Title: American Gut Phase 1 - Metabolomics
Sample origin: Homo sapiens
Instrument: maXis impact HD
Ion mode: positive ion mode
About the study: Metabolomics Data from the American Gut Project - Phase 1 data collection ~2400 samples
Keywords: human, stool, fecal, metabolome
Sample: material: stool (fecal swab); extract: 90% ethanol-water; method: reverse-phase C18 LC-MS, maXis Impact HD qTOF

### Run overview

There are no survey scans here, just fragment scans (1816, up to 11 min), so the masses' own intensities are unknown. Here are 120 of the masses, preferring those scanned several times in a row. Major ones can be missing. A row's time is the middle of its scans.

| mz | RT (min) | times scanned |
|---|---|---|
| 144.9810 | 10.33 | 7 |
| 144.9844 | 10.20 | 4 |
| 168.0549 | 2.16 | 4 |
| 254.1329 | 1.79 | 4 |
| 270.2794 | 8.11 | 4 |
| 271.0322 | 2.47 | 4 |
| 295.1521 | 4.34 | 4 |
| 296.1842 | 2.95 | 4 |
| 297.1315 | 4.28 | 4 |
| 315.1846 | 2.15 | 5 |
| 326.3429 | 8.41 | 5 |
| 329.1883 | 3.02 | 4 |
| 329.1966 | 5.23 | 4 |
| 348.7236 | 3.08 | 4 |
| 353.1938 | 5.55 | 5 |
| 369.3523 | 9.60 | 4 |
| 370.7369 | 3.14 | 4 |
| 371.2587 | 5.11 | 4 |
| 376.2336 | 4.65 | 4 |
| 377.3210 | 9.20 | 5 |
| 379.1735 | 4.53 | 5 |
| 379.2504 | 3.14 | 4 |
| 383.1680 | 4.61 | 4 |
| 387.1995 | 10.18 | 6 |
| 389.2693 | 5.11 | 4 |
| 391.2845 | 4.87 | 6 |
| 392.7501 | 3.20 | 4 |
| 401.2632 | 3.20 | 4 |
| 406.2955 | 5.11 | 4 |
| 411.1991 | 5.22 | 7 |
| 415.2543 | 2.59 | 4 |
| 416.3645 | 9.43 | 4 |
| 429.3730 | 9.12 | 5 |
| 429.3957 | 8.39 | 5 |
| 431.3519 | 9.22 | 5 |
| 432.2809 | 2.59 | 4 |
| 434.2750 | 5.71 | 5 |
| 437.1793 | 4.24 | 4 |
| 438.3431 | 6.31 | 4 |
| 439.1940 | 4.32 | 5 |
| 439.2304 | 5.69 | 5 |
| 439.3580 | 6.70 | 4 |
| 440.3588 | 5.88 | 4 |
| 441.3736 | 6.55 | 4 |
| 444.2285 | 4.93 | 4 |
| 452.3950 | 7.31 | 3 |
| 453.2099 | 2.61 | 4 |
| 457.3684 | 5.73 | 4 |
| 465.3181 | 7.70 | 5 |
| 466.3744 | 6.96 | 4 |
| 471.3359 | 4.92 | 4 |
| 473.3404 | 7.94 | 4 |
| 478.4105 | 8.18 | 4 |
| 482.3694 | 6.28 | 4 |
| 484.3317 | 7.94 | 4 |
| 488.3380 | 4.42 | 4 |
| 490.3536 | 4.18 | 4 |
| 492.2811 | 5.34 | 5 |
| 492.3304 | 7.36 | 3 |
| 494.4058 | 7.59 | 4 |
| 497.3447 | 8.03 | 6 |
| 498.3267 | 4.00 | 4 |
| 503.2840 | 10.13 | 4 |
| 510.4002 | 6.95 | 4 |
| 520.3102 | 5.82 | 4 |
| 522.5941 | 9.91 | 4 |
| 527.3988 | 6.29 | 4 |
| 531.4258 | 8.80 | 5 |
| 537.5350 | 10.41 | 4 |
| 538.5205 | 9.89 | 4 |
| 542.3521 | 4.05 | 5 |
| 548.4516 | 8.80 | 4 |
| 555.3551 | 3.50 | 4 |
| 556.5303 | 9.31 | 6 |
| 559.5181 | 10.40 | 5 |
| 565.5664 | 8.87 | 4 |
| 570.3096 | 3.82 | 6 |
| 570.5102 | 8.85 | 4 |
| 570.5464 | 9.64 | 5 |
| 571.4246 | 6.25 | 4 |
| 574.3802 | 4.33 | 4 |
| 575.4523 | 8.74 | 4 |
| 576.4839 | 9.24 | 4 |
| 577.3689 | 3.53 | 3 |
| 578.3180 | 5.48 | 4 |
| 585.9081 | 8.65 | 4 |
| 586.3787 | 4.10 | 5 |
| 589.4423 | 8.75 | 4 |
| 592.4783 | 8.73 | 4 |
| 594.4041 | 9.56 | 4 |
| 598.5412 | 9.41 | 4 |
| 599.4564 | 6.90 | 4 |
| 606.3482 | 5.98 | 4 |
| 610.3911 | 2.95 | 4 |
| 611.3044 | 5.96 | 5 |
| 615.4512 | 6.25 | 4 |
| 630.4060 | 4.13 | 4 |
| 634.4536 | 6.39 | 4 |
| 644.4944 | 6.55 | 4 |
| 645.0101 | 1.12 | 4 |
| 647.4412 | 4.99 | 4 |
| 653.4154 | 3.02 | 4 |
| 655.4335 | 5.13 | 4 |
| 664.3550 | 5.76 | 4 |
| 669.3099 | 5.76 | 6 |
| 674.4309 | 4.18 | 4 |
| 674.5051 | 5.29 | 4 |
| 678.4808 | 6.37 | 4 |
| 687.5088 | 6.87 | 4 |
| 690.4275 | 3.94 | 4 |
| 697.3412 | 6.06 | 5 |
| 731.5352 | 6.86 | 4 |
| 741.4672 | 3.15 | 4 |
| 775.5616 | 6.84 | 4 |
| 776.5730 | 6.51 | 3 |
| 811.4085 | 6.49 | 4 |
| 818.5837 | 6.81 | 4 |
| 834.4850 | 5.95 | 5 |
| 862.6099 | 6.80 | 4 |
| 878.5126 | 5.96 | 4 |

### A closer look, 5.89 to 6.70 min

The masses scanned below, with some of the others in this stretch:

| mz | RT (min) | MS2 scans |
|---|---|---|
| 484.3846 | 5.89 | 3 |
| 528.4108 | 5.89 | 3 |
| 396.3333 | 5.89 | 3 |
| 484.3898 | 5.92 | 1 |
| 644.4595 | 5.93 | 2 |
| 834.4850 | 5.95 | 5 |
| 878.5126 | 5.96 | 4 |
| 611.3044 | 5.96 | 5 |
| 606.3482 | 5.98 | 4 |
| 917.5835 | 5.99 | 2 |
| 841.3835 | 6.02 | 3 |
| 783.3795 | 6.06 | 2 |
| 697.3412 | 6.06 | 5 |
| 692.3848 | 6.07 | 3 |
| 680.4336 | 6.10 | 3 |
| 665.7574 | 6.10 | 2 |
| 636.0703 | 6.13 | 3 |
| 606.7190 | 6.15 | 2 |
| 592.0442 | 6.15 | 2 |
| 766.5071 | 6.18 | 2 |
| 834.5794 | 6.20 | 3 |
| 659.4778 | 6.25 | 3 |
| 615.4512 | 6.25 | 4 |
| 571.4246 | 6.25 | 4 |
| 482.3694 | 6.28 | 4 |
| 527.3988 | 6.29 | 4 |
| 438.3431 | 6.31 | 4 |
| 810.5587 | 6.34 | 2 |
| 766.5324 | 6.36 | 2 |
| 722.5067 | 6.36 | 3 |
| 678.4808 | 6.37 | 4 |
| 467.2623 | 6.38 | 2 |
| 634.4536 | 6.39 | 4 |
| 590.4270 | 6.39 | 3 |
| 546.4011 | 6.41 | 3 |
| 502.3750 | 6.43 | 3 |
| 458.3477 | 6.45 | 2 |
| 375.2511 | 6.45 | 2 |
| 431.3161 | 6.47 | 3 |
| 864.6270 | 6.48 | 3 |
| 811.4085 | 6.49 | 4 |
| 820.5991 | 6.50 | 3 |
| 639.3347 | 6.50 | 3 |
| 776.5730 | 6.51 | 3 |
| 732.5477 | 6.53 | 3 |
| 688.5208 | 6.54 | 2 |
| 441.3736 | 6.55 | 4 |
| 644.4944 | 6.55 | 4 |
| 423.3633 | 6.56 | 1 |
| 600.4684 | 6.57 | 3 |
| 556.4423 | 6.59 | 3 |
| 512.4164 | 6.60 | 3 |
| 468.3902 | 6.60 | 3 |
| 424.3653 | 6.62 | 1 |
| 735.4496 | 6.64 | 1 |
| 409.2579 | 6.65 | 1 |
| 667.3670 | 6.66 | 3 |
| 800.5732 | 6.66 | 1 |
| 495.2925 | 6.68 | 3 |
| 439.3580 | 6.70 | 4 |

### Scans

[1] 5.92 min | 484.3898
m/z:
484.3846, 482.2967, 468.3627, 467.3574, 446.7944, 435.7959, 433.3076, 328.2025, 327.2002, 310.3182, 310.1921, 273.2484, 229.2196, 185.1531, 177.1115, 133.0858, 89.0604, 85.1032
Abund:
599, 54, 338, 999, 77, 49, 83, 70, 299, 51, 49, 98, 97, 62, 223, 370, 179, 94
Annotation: Low-mass fragments fit 89.0604 C4H9O2+. Possible markers: 89.0604 (polyethylene glycol unit). No formula scored well. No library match.

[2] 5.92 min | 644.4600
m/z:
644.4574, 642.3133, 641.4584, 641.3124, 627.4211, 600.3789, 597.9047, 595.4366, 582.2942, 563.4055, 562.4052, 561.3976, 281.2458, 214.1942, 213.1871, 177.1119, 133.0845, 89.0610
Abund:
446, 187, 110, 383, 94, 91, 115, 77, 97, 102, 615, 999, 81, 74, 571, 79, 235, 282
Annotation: The ion is C31H66NO12+. A better scan would help confirm this.

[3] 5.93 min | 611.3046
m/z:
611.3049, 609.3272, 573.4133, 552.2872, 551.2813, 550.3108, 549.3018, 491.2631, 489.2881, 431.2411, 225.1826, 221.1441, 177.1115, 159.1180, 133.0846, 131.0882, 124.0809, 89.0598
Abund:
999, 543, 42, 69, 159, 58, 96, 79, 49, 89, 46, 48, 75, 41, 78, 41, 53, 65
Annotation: Ion formula probably C29H48NaO12+. A better scan would help confirm this. Confidence 0.86.
Peaks:
89.0598: C4H9O2+
225.1826: C12H26NaO2+
431.2411: C23H36NaO6+ loss of C6H12O6
489.2881: C21H45O12+ loss of C8H3Na
549.3018: C28H46NaO9+ loss of CH2O3
550.3108: C28H47NaO9+•
551.2813: C27H44NaO10+ loss of C2H4O2
611.3049: C29H48NaO12+ precursor

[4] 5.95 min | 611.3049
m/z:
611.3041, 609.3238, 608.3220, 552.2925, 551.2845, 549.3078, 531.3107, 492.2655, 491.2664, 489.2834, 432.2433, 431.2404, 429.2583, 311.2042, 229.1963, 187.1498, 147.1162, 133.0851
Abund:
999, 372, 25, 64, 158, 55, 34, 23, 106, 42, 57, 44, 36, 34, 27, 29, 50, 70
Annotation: Ion formula probably C29H48NaO12+. A better scan would help confirm this.

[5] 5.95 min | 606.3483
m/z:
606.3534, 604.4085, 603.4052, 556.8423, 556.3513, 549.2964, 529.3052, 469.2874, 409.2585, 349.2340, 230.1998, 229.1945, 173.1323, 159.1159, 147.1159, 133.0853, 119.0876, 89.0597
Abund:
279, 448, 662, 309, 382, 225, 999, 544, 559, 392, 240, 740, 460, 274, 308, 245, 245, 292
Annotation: Ion formula probably C29H52NO12+. A better scan would help confirm this. Confidence 0.77.
Peaks:
89.0597: C4H9O2+
147.1159: C11H15+
159.1159: C12H15+
173.1323: C13H17+
229.1945: C17H25+
409.2585: C23H37O6+ loss of C6H15NO6
606.3534: C29H52NO12+ precursor

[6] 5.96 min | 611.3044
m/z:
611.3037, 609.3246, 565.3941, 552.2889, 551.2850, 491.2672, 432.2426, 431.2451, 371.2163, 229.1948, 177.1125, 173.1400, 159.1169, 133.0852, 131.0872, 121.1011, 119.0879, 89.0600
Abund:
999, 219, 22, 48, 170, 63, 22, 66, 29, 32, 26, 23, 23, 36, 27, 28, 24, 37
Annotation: Ion formula probably C29H48NaO12+. A better scan would help confirm this.

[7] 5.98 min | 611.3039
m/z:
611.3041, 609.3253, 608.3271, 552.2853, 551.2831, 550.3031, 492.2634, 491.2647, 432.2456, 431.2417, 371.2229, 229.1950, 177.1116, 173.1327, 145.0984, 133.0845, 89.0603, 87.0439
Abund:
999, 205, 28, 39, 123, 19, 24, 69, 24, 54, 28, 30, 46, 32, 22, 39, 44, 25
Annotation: Ion formula probably C29H48NaO12+. A better scan would help confirm this. Confidence 0.80.
Peaks:
87.0439: C4H7O2+
89.0603: C4H9O2+
173.1327: C13H17+
229.1950: C17H25+
431.2417: C23H36NaO6+ loss of C6H12O6
491.2647: C27H39O8+
611.3041: C29H48NaO12+ precursor

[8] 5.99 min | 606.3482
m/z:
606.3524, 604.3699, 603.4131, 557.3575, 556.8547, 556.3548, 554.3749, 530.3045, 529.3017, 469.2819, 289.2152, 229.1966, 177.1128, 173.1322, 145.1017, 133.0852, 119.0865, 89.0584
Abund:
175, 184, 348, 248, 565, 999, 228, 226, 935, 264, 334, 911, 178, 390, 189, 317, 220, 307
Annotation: Ion formula probably C29H52NO12+. A better scan would help confirm this.

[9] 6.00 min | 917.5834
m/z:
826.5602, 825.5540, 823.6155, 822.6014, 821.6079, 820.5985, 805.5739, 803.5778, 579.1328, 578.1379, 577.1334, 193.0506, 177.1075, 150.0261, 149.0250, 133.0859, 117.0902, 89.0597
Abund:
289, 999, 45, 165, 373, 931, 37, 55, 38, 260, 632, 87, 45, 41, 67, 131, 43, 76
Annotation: Low-mass fragments fit 89.0597 C4H9O2+. No formula scored well. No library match.

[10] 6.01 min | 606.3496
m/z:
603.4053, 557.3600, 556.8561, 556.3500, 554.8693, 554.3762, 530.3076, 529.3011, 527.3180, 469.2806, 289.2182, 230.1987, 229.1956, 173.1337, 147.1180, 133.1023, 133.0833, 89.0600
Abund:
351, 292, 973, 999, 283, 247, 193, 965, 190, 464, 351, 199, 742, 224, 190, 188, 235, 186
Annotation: Ion formula probably C29H52NO12+. A better scan would help confirm this.

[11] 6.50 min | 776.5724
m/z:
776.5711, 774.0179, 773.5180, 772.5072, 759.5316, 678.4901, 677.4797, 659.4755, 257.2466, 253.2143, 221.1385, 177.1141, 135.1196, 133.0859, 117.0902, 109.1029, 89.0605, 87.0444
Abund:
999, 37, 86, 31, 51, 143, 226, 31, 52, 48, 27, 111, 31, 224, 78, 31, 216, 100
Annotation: Ion formula probably C38H82NO14+. Confidence 0.75.
Peaks:
87.0444: C4H7O2+
89.0605: C4H9O2+
117.0902: C6H13O2+
221.1385: C10H21O5+
253.2143: C16H29O2+
257.2466: C16H33O2+
659.4755: C36H67O10+
677.4797: C36H69O11+
776.5711: C38H82NO14+ precursor

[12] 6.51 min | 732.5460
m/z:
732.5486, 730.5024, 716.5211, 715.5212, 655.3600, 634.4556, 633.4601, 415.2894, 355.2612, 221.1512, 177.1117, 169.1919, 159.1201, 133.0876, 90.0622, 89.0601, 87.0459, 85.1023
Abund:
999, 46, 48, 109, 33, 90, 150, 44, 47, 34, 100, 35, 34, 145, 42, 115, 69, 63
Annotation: Ion formula probably C36H78NO13+. A better scan would help confirm this.

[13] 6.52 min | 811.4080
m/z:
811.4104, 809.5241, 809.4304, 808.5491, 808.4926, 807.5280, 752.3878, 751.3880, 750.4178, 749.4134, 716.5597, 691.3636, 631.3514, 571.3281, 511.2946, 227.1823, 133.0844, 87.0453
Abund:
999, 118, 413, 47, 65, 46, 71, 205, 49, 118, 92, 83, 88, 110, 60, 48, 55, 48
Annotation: Ion formula probably C41H63O16+. A better scan would help confirm this.

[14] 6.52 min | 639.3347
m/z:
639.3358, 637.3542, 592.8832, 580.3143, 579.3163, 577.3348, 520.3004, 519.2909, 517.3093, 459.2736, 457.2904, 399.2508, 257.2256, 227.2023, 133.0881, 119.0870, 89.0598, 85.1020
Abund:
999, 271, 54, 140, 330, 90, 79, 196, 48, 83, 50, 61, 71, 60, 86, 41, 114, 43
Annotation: Ion formula probably C31H52NaO12+. A better scan would help confirm this. Confidence 0.78.
Peaks:
85.1020: C6H13+
89.0598: C4H9O2+
257.2256: C19H29+
399.2508: C23H36NaO4+
457.2904: C26H42NaO5+ loss of C5H10O7
459.2736: C25H40NaO6+ loss of C6H12O6
519.2909: C27H44NaO8+ loss of C4H8O4
577.3348: C30H50NaO9+ loss of CH2O3
639.3358: C31H52NaO12+ precursor

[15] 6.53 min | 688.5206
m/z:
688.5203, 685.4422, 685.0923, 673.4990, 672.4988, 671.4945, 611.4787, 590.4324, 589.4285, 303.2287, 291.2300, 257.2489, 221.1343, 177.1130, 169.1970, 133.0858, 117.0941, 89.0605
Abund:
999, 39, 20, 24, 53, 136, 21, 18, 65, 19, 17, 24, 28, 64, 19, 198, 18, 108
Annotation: C34H74NO12+; most likely C34H70O12 as [M+NH4]+. No structure assigned. Confidence 0.75. Class: Organooxygen compounds.
Peaks:
291.2300: C19H31O2+
589.4285: C32H61O9+
671.4945: C34H71O12+ loss of NH3
688.5203: C34H74NO12+ precursor
Candidates for C34H70O12 [M+NH4]+, with the chance of each:
0.20 CCCCCCCCCCCCOCCOCCOCCOCCOCCOCCOCCOCCOCCOCCOCCO
0.80 none of these

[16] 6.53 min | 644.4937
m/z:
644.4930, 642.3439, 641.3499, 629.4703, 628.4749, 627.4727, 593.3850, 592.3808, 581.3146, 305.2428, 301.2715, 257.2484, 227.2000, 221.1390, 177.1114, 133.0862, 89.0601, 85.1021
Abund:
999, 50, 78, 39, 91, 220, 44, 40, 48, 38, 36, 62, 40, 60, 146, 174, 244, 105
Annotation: The ion is C32H70NO11+. A better scan would help confirm this.

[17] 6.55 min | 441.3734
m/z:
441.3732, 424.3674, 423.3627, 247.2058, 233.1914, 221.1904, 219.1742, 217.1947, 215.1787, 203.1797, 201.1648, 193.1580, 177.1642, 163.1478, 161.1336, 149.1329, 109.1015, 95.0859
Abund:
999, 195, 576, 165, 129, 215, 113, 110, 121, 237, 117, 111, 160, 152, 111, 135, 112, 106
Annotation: Level 3: C30H48O2 | [M+H]+ | Soyaspongenol C or isomer | C1CC2(C)C(CCC3(C)C2CC=C2C4CC(C)(C)C=CC4(C)CCC23C)C(C)(CO)C1O. Compound class: Prenol lipids.
Peaks:
95.0859: C7H11+
109.1015: C8H13+
149.1329: C11H17+
163.1478: C12H19+
177.1642: C13H21+
203.1797: C15H23+
215.1787: C16H23+
217.1947: C16H25+
219.1742: C15H23O+
221.1904: C15H25O+
247.2058: C17H27O+ loss of C13H22O
423.3627: C30H47O+ loss of H2O
441.3732: C30H49O2+ precursor

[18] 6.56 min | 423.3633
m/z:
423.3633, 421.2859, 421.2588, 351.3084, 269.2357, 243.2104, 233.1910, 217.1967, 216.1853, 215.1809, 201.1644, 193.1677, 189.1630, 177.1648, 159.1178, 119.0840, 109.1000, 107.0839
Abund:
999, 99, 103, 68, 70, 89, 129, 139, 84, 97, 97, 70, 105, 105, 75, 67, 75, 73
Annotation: Appears at about the same time as scan 17, and together they fit one molecule, C30H48O2, as [M+H]+ there and [M+H-H2O]+ here. That would make the ion C30H47O+.

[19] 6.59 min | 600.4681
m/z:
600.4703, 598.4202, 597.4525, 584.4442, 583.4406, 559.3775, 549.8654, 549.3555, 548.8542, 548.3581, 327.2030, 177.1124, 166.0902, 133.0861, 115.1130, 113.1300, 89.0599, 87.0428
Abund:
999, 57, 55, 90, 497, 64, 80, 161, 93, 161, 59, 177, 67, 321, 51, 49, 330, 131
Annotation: [M+NH4]+ of C30H62O10; a weak lead is Polidocanol, CCCCCCCCCCCCOCCOCCOCCOCCOCCOCCOCCOCCOCCO or something close to it. Confidence 0.61. Class: Organooxygen compounds.
Peaks:
89.0599: C4H9O2+
327.2030: C17H29NO5+•
583.4406: C30H63O10+ loss of NH3
600.4703: C30H66NO10+ precursor

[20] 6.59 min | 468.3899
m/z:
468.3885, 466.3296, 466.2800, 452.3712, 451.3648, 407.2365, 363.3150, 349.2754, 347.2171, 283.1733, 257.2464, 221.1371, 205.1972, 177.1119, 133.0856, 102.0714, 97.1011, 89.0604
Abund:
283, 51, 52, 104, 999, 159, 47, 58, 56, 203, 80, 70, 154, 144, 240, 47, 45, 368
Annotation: [M+NH4]+ of C24H50O7; a weak lead is Hexaethylene glycol monododecyl ether, CCCCCCCCCCCCOCCOCCOCCOCCOCCOCCO or something close to it. Confidence 0.66. Class: Organooxygen compounds.
Peaks:
97.1011: C7H13+
257.2464: C16H33O2+
283.1733: C12H27O7+ loss of C12H27N
451.3648: C24H51O7+ loss of NH3
468.3885: C24H54NO7+ precursor

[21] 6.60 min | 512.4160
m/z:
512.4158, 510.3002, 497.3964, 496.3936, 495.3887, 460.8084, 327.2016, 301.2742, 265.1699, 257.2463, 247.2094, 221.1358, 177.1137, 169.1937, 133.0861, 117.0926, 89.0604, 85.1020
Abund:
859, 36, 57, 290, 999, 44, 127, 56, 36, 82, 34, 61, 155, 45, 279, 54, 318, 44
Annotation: [M+NH4]+ of C26H54O8; a weak lead is Dodecylheptaglycol, CCCCCCCCCCCCOCCOCCOCCOCCOCCOCCOCCO or something close to it. Confidence 0.68. Class: Organooxygen compounds.
Peaks:
85.1020: C6H13+
89.0604: C4H9O2+
169.1937: C12H25+
257.2463: C16H33O2+
327.2016: C14H31O8+ loss of C12H27N
495.3887: C26H55O8+ loss of NH3
512.4158: C26H58NO8+ precursor

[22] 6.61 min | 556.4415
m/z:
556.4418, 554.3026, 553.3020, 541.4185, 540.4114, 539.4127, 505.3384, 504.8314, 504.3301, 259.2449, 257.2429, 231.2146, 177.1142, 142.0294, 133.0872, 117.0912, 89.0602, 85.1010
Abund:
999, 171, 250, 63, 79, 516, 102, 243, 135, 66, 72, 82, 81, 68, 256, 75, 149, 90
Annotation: C28H62NO9+; most likely C28H58O9 as [M+NH4]+. No structure assigned.

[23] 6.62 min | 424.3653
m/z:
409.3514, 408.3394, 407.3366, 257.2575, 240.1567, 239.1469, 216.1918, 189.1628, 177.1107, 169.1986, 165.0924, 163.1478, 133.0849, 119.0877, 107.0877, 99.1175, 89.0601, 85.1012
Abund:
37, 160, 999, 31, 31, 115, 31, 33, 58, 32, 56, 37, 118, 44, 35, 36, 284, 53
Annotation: Likely Laureth-5, CCCCCCCCCCCCOCCOCCOCCOCCOCCO or a close isomer (C22H46O6, [M+NH4]+). Confidence 0.76. Class: Organooxygen compounds.
Peaks:
85.1012: C6H13+
407.3366: C22H47O6+ loss of NH3

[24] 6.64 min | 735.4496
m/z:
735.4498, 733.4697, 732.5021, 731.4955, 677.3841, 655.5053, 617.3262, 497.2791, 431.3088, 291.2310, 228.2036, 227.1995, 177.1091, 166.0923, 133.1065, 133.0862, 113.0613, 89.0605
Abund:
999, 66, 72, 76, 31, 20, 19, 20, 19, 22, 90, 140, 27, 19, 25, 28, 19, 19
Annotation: Ion formula probably C35H68NaO14+. Another ion of the same compound would help confirm this.

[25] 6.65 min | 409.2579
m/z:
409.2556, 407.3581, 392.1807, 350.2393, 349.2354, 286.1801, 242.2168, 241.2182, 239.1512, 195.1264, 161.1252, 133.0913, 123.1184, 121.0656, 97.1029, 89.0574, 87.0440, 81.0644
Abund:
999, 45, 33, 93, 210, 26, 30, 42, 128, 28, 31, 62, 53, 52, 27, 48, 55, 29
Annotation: Ion formula probably C21H38NaO6+. A better scan would help confirm this.

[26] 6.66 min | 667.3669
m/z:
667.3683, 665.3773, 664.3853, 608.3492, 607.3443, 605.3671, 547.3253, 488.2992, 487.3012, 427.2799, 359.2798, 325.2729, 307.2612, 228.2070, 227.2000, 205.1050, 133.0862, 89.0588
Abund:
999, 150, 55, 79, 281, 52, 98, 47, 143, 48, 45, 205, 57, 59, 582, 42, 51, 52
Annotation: Losses from the precursor: C2H4O2 to 607.3443, C6H12O6 to 487.3012. Low-mass fragments fit 89.0588 C4H9O2+. No formula scored well. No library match.

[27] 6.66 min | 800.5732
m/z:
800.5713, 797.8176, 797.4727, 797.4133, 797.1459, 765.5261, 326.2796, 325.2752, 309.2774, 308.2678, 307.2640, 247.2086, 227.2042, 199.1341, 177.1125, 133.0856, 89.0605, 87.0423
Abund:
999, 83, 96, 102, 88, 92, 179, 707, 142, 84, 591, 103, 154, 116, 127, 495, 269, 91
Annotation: Ion formula probably C48H79O9+. The selected precursor is its M+1 isotope peak.

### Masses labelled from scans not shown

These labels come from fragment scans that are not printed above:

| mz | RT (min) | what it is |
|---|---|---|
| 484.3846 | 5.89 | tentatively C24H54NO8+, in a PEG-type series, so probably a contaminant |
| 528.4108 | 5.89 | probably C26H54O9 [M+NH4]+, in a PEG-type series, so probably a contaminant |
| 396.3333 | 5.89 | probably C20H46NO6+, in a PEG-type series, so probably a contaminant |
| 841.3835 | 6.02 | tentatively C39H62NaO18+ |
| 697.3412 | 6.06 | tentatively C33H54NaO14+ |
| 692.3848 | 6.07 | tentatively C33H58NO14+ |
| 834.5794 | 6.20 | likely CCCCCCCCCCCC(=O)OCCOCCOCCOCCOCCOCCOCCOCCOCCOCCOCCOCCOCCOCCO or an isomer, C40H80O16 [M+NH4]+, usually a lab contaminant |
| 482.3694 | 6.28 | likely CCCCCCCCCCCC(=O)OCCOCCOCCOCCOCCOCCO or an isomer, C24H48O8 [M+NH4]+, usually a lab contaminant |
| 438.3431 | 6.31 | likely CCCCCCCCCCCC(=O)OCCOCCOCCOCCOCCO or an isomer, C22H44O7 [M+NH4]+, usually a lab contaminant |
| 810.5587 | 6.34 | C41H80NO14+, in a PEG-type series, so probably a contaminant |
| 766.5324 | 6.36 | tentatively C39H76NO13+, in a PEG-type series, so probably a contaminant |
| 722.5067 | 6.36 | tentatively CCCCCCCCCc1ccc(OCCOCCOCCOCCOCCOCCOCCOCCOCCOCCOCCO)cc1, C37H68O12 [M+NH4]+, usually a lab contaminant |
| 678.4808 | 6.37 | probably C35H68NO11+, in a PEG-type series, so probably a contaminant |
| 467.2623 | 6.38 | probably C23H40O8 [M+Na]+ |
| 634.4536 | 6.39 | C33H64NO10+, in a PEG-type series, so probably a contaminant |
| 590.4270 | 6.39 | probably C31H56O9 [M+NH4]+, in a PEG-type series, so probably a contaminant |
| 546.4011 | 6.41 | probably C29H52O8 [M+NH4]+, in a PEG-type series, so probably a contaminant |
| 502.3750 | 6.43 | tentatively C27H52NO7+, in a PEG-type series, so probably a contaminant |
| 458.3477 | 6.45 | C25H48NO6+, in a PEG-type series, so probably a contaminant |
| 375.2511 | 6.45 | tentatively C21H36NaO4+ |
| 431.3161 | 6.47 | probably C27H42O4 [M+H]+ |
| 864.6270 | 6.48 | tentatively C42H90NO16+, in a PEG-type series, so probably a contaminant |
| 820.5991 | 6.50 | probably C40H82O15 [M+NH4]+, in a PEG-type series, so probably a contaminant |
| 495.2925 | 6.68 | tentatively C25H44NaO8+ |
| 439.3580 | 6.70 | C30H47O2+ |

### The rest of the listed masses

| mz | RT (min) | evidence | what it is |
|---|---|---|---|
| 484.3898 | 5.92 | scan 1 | not assigned |
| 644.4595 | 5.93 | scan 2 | probably C31H66NO12+ |
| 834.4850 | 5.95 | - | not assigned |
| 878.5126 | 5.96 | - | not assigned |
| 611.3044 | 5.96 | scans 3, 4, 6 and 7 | tentatively C29H48NaO12+ |
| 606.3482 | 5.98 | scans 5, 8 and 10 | tentatively C29H52NO12+ |
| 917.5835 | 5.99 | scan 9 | not assigned |
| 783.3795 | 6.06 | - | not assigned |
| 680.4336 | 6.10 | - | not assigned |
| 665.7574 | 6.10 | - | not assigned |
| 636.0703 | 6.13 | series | likely a PEG-type polymer or detergent, one of a series 44.026 Da apart in neutral mass |
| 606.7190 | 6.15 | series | likely a PEG-type polymer or detergent, one of a series 44.026 Da apart in neutral mass |
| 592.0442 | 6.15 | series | likely a PEG-type polymer or detergent, one of a series 44.026 Da apart in neutral mass |
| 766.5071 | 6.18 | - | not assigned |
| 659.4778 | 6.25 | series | likely a PEG-type polymer or detergent, one of a series 44.026 Da apart in neutral mass |
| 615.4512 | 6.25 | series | likely a PEG-type polymer or detergent, one of a series 44.026 Da apart in neutral mass |
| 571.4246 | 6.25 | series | likely a PEG-type polymer or detergent, one of a series 44.026 Da apart in neutral mass |
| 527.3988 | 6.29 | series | likely a PEG-type polymer or detergent, one of a series 44.026 Da apart in neutral mass |
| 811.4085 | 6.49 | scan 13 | tentatively C41H63O16+ |
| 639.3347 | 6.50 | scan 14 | tentatively C31H52NaO12+ |
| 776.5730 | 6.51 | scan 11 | tentatively C38H82NO14+, in a PEG-type series, so probably a contaminant |
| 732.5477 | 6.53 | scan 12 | tentatively C36H78NO13+, in a PEG-type series, so probably a contaminant |
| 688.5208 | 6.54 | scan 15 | probably C34H70O12 [M+NH4]+, in a PEG-type series, so probably a contaminant |
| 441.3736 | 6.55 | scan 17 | tentatively Soyaspongenol C or an isomer, C30H48O2 [M+H]+ |
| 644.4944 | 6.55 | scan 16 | probably C32H70NO11+, in a PEG-type series, so probably a contaminant |
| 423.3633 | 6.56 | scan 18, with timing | probably [M+H-H2O]+ of the molecule that gives 441.3736 (tentatively Soyaspongenol C or an isomer) |
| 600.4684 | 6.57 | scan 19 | tentatively Polidocanol or an isomer, C30H62O10 [M+NH4]+, usually a lab contaminant |
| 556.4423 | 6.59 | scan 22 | probably C28H58O9 [M+NH4]+, in a PEG-type series, so probably a contaminant |
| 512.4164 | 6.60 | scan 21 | tentatively Dodecylheptaglycol or an isomer, C26H54O8 [M+NH4]+, usually a lab contaminant |
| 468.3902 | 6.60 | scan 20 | tentatively Hexaethylene glycol monododecyl ether or an isomer, C24H50O7 [M+NH4]+, usually a lab contaminant |
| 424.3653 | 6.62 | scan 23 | likely Laureth-5 or an isomer, C22H46O6 [M+NH4]+, usually a lab contaminant |
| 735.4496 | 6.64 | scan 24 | tentatively C35H68NaO14+ |
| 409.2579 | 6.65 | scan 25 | tentatively C21H38NaO6+ |
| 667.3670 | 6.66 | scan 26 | not assigned |
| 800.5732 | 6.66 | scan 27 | perhaps an isotope peak of C48H79O9+ |

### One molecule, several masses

- At 6.55 min, 2 masses probably come from one molecule, tentatively Soyaspongenol C or an isomer (C30H48O2): 441.3736 [M+H]+ and 423.3633 [M+H-H2O]+.